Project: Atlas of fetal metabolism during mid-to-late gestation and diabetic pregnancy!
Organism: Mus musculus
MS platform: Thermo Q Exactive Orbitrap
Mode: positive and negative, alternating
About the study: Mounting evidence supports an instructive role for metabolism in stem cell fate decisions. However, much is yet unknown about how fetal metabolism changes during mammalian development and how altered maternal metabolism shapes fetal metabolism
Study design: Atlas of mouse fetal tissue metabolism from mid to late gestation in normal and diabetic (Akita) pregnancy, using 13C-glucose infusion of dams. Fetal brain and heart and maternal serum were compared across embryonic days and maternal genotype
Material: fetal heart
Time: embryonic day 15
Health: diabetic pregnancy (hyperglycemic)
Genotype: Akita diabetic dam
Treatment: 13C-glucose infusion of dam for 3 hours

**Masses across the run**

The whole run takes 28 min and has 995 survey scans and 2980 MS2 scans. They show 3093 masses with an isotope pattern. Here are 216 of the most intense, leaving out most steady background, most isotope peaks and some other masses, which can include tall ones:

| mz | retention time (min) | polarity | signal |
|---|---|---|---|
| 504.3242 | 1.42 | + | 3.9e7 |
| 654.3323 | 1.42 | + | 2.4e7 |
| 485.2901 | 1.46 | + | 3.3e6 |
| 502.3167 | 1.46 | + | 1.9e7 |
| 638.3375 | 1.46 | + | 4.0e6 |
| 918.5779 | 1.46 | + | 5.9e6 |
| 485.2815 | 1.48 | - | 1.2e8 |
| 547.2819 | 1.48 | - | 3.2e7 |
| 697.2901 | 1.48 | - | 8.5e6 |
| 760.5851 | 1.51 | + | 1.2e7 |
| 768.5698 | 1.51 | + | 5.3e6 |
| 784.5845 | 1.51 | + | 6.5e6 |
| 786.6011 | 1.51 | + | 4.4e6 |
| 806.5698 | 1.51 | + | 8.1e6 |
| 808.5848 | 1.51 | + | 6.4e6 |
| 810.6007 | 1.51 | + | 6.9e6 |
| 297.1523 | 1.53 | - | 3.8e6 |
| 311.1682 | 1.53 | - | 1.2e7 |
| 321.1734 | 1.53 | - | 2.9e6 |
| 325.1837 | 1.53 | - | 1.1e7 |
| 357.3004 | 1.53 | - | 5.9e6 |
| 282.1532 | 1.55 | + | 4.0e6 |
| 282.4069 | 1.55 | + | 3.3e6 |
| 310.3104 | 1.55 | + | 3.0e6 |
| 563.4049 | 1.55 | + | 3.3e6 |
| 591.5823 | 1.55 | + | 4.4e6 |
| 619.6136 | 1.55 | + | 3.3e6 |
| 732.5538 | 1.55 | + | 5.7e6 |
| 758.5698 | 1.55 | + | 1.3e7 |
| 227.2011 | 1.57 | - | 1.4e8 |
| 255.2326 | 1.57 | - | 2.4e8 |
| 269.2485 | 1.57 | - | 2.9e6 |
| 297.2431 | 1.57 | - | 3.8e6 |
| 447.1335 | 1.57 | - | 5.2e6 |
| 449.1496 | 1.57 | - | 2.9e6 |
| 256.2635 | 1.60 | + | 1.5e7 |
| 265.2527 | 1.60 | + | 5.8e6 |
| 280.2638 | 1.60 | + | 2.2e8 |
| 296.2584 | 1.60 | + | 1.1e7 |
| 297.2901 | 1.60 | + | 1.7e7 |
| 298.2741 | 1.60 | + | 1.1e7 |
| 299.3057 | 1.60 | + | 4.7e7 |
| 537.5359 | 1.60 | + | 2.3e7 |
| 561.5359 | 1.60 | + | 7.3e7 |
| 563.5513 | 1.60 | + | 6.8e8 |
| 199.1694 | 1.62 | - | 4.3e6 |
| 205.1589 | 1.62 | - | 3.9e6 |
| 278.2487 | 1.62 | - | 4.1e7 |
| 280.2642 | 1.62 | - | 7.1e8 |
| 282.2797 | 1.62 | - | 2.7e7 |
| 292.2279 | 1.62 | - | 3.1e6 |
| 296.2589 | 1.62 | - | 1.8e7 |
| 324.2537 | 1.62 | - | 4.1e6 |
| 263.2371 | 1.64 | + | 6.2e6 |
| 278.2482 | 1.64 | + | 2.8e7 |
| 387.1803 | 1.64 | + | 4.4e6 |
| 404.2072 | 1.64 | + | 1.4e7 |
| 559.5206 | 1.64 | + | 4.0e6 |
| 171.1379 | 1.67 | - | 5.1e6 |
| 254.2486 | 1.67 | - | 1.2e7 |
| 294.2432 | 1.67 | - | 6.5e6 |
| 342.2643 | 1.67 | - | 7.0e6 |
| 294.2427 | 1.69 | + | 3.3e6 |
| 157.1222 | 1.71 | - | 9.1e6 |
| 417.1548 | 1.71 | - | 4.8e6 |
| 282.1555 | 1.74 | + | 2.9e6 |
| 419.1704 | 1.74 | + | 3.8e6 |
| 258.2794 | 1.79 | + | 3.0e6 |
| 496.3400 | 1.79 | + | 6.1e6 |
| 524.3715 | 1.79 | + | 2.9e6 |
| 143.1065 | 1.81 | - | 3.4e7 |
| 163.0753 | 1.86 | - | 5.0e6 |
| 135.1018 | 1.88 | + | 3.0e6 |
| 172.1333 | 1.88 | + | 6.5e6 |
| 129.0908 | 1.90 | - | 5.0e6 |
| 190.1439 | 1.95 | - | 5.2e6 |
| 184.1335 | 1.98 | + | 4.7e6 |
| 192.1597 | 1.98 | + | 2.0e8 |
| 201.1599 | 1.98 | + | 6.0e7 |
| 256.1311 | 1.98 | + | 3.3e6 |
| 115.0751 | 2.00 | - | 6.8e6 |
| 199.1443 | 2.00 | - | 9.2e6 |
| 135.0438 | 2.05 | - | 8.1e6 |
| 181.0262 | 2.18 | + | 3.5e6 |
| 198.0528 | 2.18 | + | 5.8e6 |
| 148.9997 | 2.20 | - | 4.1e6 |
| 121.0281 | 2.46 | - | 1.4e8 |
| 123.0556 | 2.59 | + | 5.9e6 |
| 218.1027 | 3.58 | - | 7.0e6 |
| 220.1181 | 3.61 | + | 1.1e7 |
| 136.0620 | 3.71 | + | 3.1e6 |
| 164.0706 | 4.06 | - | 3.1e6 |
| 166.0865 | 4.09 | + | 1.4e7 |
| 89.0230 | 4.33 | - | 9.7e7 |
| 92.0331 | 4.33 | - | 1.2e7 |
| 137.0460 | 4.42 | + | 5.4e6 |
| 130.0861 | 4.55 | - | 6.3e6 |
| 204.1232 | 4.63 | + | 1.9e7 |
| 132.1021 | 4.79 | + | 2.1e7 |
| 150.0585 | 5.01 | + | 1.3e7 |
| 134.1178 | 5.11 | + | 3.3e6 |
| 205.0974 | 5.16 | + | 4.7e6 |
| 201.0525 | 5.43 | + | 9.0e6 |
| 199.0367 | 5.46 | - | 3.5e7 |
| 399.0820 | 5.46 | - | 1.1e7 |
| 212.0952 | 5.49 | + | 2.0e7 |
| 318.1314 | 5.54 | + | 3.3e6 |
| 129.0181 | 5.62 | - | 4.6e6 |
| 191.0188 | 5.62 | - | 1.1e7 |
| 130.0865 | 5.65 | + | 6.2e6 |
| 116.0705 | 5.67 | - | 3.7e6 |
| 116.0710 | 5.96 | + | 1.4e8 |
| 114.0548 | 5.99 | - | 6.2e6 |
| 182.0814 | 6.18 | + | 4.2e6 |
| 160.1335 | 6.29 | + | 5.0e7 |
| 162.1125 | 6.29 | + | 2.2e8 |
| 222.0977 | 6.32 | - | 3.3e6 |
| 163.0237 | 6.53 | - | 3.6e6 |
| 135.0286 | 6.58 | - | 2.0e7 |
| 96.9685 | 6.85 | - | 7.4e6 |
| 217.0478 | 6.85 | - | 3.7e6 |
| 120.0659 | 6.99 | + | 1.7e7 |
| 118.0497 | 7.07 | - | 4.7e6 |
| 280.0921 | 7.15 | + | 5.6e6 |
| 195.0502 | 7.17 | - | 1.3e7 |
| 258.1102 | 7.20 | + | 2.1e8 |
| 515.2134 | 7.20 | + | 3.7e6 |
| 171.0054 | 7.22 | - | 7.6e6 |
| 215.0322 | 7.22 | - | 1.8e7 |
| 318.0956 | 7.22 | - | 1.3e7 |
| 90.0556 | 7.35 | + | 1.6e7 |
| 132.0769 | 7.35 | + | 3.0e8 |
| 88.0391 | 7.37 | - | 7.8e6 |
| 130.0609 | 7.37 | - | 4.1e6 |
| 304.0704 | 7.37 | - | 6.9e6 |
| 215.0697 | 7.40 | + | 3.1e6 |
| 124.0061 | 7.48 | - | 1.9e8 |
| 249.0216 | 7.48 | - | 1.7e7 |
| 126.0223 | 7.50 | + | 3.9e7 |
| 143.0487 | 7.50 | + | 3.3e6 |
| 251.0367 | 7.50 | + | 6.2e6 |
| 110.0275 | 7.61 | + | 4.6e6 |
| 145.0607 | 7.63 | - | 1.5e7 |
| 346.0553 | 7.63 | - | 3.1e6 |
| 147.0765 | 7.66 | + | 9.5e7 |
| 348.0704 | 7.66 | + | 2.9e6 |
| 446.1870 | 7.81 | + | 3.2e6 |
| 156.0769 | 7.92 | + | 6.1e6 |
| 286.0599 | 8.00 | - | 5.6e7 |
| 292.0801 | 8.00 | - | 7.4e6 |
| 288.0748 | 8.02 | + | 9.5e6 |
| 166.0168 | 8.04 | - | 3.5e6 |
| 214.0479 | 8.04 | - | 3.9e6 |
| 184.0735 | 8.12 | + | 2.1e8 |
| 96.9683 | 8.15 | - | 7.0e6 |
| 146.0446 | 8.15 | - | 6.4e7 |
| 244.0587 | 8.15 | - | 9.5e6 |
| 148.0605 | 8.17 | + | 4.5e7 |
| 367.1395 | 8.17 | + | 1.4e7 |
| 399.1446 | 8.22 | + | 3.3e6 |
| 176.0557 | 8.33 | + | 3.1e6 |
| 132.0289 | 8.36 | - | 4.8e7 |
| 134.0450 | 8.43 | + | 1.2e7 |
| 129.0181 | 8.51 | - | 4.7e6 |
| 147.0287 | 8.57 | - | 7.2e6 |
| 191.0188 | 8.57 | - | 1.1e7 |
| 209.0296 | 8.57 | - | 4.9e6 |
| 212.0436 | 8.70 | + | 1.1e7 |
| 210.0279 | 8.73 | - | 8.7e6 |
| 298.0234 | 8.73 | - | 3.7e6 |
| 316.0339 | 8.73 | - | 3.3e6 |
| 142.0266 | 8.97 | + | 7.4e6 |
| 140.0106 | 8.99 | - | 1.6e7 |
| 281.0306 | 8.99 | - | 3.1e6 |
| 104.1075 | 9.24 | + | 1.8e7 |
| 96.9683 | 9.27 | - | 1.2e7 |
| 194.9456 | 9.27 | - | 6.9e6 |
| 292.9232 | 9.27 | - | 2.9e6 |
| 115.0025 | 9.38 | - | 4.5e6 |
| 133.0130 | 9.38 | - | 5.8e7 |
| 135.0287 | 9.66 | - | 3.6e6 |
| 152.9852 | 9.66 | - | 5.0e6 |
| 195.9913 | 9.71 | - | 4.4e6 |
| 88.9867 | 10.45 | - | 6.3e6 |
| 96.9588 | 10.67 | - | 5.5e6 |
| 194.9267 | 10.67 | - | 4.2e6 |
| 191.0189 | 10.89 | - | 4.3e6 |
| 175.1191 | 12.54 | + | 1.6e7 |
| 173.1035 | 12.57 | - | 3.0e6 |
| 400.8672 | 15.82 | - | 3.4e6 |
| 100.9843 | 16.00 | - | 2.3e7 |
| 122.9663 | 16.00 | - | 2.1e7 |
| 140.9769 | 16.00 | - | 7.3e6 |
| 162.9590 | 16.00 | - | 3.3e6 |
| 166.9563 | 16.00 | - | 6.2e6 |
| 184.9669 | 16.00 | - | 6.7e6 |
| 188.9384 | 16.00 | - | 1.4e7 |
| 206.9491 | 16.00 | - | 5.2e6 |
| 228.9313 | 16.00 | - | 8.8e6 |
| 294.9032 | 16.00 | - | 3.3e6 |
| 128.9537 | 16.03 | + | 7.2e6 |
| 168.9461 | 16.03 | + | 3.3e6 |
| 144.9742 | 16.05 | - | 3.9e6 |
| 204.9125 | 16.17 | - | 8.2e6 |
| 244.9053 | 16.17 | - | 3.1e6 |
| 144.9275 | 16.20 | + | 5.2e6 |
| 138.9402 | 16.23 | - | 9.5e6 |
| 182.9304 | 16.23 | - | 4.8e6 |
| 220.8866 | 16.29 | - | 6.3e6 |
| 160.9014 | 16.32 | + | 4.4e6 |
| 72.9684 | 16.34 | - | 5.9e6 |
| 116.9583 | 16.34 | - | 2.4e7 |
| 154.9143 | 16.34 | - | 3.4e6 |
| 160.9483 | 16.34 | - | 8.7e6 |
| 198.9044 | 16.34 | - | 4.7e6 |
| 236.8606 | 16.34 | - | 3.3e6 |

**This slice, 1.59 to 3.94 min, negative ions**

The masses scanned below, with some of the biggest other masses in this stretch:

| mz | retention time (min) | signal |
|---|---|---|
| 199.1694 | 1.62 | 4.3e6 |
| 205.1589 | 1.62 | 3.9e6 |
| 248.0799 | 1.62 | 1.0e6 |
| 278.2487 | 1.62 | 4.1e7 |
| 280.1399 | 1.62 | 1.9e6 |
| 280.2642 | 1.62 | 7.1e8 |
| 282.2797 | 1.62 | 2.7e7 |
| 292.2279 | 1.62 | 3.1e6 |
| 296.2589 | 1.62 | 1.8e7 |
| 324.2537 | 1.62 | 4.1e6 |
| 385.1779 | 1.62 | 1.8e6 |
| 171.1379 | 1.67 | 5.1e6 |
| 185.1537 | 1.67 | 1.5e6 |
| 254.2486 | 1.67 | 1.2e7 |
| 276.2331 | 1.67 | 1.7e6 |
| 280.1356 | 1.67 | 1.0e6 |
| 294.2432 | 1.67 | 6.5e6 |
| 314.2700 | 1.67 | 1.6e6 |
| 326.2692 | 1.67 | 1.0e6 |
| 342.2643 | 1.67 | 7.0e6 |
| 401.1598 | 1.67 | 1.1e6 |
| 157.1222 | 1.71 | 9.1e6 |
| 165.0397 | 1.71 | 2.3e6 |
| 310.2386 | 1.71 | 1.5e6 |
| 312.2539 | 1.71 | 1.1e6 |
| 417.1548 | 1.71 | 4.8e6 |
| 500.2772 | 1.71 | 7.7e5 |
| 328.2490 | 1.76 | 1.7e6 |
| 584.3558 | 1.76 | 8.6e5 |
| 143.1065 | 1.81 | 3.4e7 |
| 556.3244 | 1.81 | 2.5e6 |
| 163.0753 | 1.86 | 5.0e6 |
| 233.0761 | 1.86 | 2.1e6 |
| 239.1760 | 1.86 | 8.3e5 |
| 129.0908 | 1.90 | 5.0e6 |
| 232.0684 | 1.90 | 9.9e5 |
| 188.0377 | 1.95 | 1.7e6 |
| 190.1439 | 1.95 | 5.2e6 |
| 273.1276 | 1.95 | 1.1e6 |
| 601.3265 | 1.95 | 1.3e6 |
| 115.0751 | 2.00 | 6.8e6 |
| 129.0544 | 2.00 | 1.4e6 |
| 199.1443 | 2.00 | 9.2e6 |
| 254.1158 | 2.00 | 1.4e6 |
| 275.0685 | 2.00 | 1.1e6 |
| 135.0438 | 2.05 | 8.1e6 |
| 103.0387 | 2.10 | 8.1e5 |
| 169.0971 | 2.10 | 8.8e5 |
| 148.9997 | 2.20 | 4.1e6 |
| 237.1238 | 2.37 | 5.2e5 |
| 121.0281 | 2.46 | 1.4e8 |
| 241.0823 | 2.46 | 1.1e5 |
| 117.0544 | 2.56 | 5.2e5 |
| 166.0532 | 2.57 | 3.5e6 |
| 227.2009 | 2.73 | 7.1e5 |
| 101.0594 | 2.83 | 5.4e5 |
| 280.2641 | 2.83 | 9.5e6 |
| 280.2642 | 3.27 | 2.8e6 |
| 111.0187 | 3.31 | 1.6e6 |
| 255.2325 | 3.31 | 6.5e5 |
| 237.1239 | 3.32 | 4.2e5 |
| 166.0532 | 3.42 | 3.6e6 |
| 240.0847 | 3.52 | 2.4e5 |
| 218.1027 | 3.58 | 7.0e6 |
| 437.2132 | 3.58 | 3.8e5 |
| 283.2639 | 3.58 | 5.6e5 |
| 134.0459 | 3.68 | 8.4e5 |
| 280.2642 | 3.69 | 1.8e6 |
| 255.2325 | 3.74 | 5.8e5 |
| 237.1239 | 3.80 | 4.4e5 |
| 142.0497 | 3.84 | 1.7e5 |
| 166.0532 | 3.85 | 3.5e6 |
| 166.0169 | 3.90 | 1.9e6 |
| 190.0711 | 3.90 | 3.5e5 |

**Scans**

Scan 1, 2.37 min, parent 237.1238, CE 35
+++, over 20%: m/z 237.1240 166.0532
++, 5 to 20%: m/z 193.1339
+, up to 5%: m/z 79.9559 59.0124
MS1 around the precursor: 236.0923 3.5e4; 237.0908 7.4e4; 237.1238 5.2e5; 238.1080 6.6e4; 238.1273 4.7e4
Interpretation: Best ion formula, uncertain: C12H17N2O3-. This scan alone may not settle the call.

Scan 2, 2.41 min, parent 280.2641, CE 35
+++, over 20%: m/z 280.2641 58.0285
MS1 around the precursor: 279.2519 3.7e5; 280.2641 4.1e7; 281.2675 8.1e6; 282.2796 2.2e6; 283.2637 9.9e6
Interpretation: Best ion formula, uncertain: C18H34NO-.

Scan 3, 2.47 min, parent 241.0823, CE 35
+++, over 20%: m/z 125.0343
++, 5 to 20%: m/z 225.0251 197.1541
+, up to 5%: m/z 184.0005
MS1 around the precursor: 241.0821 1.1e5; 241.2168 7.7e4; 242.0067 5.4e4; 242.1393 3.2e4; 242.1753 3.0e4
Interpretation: Likely Thymidine, Cc1cn(C2CC(O)C(CO)O2)c(=O)[nH]c1=O (C10H14N2O5, [M-H]-). Likely class: Pyrimidine nucleosides.
Candidates for C10H14N2O5 [M-H]-, with the chance of each:
- Thymidine, Cc1cn(C2CC(O)C(CO)O2)c(=O)[nH]c1=O, p=74%
- none of these, p=26%

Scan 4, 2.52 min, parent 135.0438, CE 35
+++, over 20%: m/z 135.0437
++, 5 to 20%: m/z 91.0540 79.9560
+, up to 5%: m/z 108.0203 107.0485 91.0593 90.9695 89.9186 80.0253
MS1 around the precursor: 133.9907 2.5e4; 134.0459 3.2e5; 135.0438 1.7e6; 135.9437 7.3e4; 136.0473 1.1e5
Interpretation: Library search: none. No formula scored well. Precursor loses CO to 107.0485, CO2 to 91.0540. Fragments with one fitting formula: 108.0203 C4H2N3O-, 80.0253 C3H2N3-.

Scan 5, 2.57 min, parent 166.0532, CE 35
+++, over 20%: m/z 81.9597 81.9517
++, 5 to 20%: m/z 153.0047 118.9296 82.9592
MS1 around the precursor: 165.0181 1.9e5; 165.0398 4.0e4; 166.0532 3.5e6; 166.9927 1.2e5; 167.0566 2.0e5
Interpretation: Reads as inorganic or metal-containing ion.

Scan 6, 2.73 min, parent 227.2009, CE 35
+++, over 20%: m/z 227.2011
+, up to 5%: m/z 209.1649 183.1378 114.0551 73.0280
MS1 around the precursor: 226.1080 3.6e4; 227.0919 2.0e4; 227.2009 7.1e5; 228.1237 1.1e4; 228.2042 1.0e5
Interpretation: Best ion formula, uncertain: C14H27O2-. This scan alone may not settle the call.

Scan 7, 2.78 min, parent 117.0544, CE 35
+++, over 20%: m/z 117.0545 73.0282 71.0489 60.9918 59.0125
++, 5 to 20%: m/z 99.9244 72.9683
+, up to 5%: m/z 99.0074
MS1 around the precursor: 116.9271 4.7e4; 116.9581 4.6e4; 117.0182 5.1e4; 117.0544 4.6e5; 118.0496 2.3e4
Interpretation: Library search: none. No formula scored well. Precursor loses CH2O2 to 71.0489, C4H8 to 60.9918.

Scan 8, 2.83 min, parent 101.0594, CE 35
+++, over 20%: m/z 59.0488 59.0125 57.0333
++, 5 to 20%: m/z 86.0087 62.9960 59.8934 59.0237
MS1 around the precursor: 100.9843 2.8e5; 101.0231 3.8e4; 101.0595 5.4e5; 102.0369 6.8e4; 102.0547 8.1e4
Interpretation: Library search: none. No formula scored well. Precursor loses C2H2O to 59.0488, C3H6 to 59.0125.

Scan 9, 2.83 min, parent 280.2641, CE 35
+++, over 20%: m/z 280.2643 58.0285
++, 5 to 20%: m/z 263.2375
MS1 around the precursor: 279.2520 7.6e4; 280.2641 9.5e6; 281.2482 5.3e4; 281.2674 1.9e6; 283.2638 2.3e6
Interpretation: Best ion formula, uncertain: C18H34NO-.

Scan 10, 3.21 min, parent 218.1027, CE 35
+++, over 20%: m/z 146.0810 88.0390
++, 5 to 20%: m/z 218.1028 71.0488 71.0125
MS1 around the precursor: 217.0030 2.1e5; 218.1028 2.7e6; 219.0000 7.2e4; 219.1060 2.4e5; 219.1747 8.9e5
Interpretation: pantothenic acid, CC(C)(CO)C(O)C(=O)NCCC(=O)O; C9H17NO5, [M-H]-. No standard was run.

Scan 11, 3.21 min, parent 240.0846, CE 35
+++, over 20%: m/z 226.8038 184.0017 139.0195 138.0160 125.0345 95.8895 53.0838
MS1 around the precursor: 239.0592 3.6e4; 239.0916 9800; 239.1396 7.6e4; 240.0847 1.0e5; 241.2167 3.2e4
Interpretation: Comes out with scan 10, and together they fit one molecule, C9H17NO5, as [M-H]- there and [M+Na-2H]- here. The ion is then C9H15NNaO5-.

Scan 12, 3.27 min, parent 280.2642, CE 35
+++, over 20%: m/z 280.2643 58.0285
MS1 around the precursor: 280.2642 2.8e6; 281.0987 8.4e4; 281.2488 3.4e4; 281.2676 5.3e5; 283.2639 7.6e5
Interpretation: Ion formula C18H34NO-; adduct and structure open.

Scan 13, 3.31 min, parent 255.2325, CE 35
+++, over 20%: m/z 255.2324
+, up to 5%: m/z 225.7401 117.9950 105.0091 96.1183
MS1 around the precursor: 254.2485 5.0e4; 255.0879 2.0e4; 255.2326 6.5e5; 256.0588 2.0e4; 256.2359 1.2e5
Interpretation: Best ion formula, uncertain: C16H31O2-.

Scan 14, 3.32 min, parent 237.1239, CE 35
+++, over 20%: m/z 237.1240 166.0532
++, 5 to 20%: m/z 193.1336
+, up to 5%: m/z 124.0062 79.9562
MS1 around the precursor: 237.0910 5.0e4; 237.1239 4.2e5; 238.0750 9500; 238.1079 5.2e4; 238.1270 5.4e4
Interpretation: Best ion formula, uncertain: C12H17N2O3-. This scan alone may not settle the call.

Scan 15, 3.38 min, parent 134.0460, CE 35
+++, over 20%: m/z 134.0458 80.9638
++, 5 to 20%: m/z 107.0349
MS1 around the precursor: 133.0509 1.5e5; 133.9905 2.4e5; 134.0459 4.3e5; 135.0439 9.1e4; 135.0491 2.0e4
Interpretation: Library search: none. No formula scored well. Precursor loses HCN to 107.0349. Fragments with one fitting formula: 107.0349 C3H7O4-.

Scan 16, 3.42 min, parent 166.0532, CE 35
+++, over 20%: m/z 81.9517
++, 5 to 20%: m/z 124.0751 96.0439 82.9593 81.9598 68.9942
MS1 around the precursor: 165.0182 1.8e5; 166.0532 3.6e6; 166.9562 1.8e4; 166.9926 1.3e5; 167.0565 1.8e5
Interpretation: Reads as inorganic or metal-containing ion.

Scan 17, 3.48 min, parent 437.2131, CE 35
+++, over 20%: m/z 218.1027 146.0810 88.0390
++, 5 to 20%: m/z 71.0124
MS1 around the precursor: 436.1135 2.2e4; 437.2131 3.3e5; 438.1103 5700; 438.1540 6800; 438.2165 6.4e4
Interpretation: This mass peaks at the same time as that of scan 10, and the two masses fit one molecule, C9H17NO5, as [M-H]- there and [2M-H]- here. That would make the ion C18H33N2O10-.

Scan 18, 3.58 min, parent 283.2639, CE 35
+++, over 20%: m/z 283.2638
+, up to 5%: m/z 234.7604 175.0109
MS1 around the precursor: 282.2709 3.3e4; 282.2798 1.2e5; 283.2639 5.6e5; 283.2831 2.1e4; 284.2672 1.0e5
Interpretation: Best ion formula, uncertain: C18H35O2-. This scan alone may not settle the call.

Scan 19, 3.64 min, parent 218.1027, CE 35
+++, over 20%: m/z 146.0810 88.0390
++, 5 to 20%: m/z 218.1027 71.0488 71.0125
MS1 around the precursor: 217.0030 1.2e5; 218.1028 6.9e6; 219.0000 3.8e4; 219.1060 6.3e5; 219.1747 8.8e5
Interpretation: Ion formula C9H16NO5-; adduct and structure open.

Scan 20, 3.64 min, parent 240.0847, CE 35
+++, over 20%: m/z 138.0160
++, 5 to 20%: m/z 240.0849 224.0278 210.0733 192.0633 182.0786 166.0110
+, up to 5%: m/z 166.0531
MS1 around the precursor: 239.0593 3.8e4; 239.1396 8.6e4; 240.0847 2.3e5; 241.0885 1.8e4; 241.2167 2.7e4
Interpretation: This mass peaks at the same time as that of scan 10, and together they fit one molecule, C9H17NO5, as [M-H]- there and [M+Na-2H]- here. That would make the ion C9H15NNaO5-.

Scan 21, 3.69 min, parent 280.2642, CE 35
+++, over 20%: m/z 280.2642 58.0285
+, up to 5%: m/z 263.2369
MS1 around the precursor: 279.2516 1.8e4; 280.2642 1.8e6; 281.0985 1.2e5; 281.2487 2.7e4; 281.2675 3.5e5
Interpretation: Ion formula C18H34NO-; adduct and structure open.

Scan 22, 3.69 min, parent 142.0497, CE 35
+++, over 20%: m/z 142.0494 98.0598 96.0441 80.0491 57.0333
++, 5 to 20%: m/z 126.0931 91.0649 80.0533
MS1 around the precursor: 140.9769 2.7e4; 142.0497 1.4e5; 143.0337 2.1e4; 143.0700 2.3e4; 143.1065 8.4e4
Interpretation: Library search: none. No formula scored well. Precursor loses CO2 to 98.0598, CH2O2 to 96.0441.

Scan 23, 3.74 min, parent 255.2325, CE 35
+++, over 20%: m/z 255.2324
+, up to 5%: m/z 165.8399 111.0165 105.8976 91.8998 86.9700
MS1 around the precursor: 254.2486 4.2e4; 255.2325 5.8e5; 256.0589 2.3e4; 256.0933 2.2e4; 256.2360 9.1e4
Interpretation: Best ion formula, uncertain: C16H31O2-.

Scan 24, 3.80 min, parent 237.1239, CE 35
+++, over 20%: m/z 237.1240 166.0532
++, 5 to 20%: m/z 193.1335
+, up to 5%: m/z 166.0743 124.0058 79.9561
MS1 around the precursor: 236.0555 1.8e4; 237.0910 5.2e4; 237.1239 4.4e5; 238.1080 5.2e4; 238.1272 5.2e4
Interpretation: Best ion formula, uncertain: C12H17N2O3-. This scan alone may not settle the call.

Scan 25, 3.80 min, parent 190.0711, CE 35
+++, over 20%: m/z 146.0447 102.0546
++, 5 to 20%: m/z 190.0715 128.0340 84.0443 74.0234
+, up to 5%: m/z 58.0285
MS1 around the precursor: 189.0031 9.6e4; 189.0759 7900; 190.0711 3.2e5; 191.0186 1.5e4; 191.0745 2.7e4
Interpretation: Best ion formula, uncertain: C7H12NO5-. This spectrum alone may not be enough to confirm it.

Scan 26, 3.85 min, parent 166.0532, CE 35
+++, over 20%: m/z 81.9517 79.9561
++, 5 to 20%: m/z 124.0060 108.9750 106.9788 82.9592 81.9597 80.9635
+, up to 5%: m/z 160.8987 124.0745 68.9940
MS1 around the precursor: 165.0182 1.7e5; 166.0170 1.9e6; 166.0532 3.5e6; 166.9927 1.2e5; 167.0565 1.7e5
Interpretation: Reads as inorganic or metal-containing ion.

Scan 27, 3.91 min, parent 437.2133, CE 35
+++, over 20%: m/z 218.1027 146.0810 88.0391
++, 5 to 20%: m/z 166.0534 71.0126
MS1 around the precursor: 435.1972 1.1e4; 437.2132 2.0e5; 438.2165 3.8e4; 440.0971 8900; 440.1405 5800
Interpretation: This mass peaks at the same time as that of scan 10, and the two masses fit one molecule, C9H17NO5, as [M-H]- there and [2M-H]- here. The ion is then C18H33N2O10-.

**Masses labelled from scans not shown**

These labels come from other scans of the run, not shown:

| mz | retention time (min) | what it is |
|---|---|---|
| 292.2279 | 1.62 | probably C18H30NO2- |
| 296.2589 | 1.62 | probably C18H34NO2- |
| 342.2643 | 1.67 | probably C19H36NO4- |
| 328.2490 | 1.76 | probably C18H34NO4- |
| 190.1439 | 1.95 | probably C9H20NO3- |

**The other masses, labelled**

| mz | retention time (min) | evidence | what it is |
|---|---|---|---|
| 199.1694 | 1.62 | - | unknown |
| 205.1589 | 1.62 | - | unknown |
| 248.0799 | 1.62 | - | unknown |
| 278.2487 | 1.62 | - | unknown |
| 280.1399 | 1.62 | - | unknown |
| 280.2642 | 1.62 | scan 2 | tentatively C18H34NO- |
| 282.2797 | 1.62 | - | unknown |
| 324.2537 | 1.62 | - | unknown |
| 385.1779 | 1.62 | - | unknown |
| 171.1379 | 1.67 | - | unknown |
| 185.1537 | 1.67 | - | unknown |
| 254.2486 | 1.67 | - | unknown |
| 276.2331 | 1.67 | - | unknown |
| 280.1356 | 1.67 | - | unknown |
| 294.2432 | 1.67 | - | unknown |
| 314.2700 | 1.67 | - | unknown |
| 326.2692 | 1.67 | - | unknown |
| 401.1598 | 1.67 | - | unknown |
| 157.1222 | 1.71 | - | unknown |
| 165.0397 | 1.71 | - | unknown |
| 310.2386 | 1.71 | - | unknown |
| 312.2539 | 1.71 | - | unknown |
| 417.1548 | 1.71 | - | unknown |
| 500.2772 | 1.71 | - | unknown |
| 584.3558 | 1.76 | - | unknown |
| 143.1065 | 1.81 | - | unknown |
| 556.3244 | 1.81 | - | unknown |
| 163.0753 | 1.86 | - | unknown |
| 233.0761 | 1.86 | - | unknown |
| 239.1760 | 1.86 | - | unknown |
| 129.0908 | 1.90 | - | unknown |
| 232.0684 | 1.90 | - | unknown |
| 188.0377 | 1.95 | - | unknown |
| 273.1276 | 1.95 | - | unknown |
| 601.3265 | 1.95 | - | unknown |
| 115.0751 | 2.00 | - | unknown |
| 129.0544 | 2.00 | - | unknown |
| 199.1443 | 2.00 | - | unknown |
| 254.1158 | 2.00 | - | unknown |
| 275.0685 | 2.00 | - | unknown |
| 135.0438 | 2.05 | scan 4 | unknown |
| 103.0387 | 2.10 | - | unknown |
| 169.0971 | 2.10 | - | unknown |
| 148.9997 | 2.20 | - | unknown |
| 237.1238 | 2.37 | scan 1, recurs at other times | tentatively C12H17N2O3- (perhaps background, or a peak's tail) |
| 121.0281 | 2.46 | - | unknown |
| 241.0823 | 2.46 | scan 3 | likely Thymidine, C10H14N2O5 [M-H]- |
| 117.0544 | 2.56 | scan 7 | unknown |
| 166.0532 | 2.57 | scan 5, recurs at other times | probably an inorganic or metal-containing ion (perhaps background, or a peak's tail) |
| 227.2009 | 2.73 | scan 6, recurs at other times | tentatively C14H27O2- (perhaps background, or a peak's tail) |
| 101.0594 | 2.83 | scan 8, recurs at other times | unknown (perhaps background, or a peak's tail) |
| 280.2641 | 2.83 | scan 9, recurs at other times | tentatively C18H34NO- (perhaps background, or a peak's tail) |
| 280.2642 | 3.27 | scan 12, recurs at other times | probably C18H34NO- (perhaps background, or a peak's tail) |
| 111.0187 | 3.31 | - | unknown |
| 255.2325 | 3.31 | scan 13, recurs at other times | tentatively C16H31O2- (perhaps background, or a peak's tail) |
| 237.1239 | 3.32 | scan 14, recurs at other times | tentatively C12H17N2O3- (perhaps background, or a peak's tail) |
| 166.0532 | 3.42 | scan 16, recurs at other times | probably an inorganic or metal-containing ion (perhaps background, or a peak's tail) |
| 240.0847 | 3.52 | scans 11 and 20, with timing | probably [M+Na-2H]- of the molecule that gives 218.1027 (likely pantothenic acid) |
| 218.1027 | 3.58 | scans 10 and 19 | likely pantothenic acid, C9H17NO5 [M-H]- |
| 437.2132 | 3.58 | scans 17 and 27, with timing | probably [2M-H]- of the molecule that gives 218.1027 (likely pantothenic acid) |
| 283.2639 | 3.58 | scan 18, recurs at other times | tentatively C18H35O2- (perhaps background, or a peak's tail) |
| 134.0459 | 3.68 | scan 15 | unknown |
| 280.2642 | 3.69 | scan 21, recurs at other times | probably C18H34NO- (perhaps background, or a peak's tail) |
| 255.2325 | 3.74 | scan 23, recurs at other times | tentatively C16H31O2- (perhaps background, or a peak's tail) |
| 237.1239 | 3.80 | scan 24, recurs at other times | tentatively C12H17N2O3- (perhaps background, or a peak's tail) |
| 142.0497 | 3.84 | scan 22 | unknown |
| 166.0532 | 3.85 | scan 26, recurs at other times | probably an inorganic or metal-containing ion (perhaps background, or a peak's tail) |
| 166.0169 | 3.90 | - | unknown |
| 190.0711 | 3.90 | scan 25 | tentatively C7H12NO5- |

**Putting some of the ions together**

- At 3.58 min, 3 masses probably come from one molecule, likely pantothenic acid (C9H17NO5): 218.1027 [M-H]-, 240.0847 [M+Na-2H]- and 437.2132 [2M-H]-.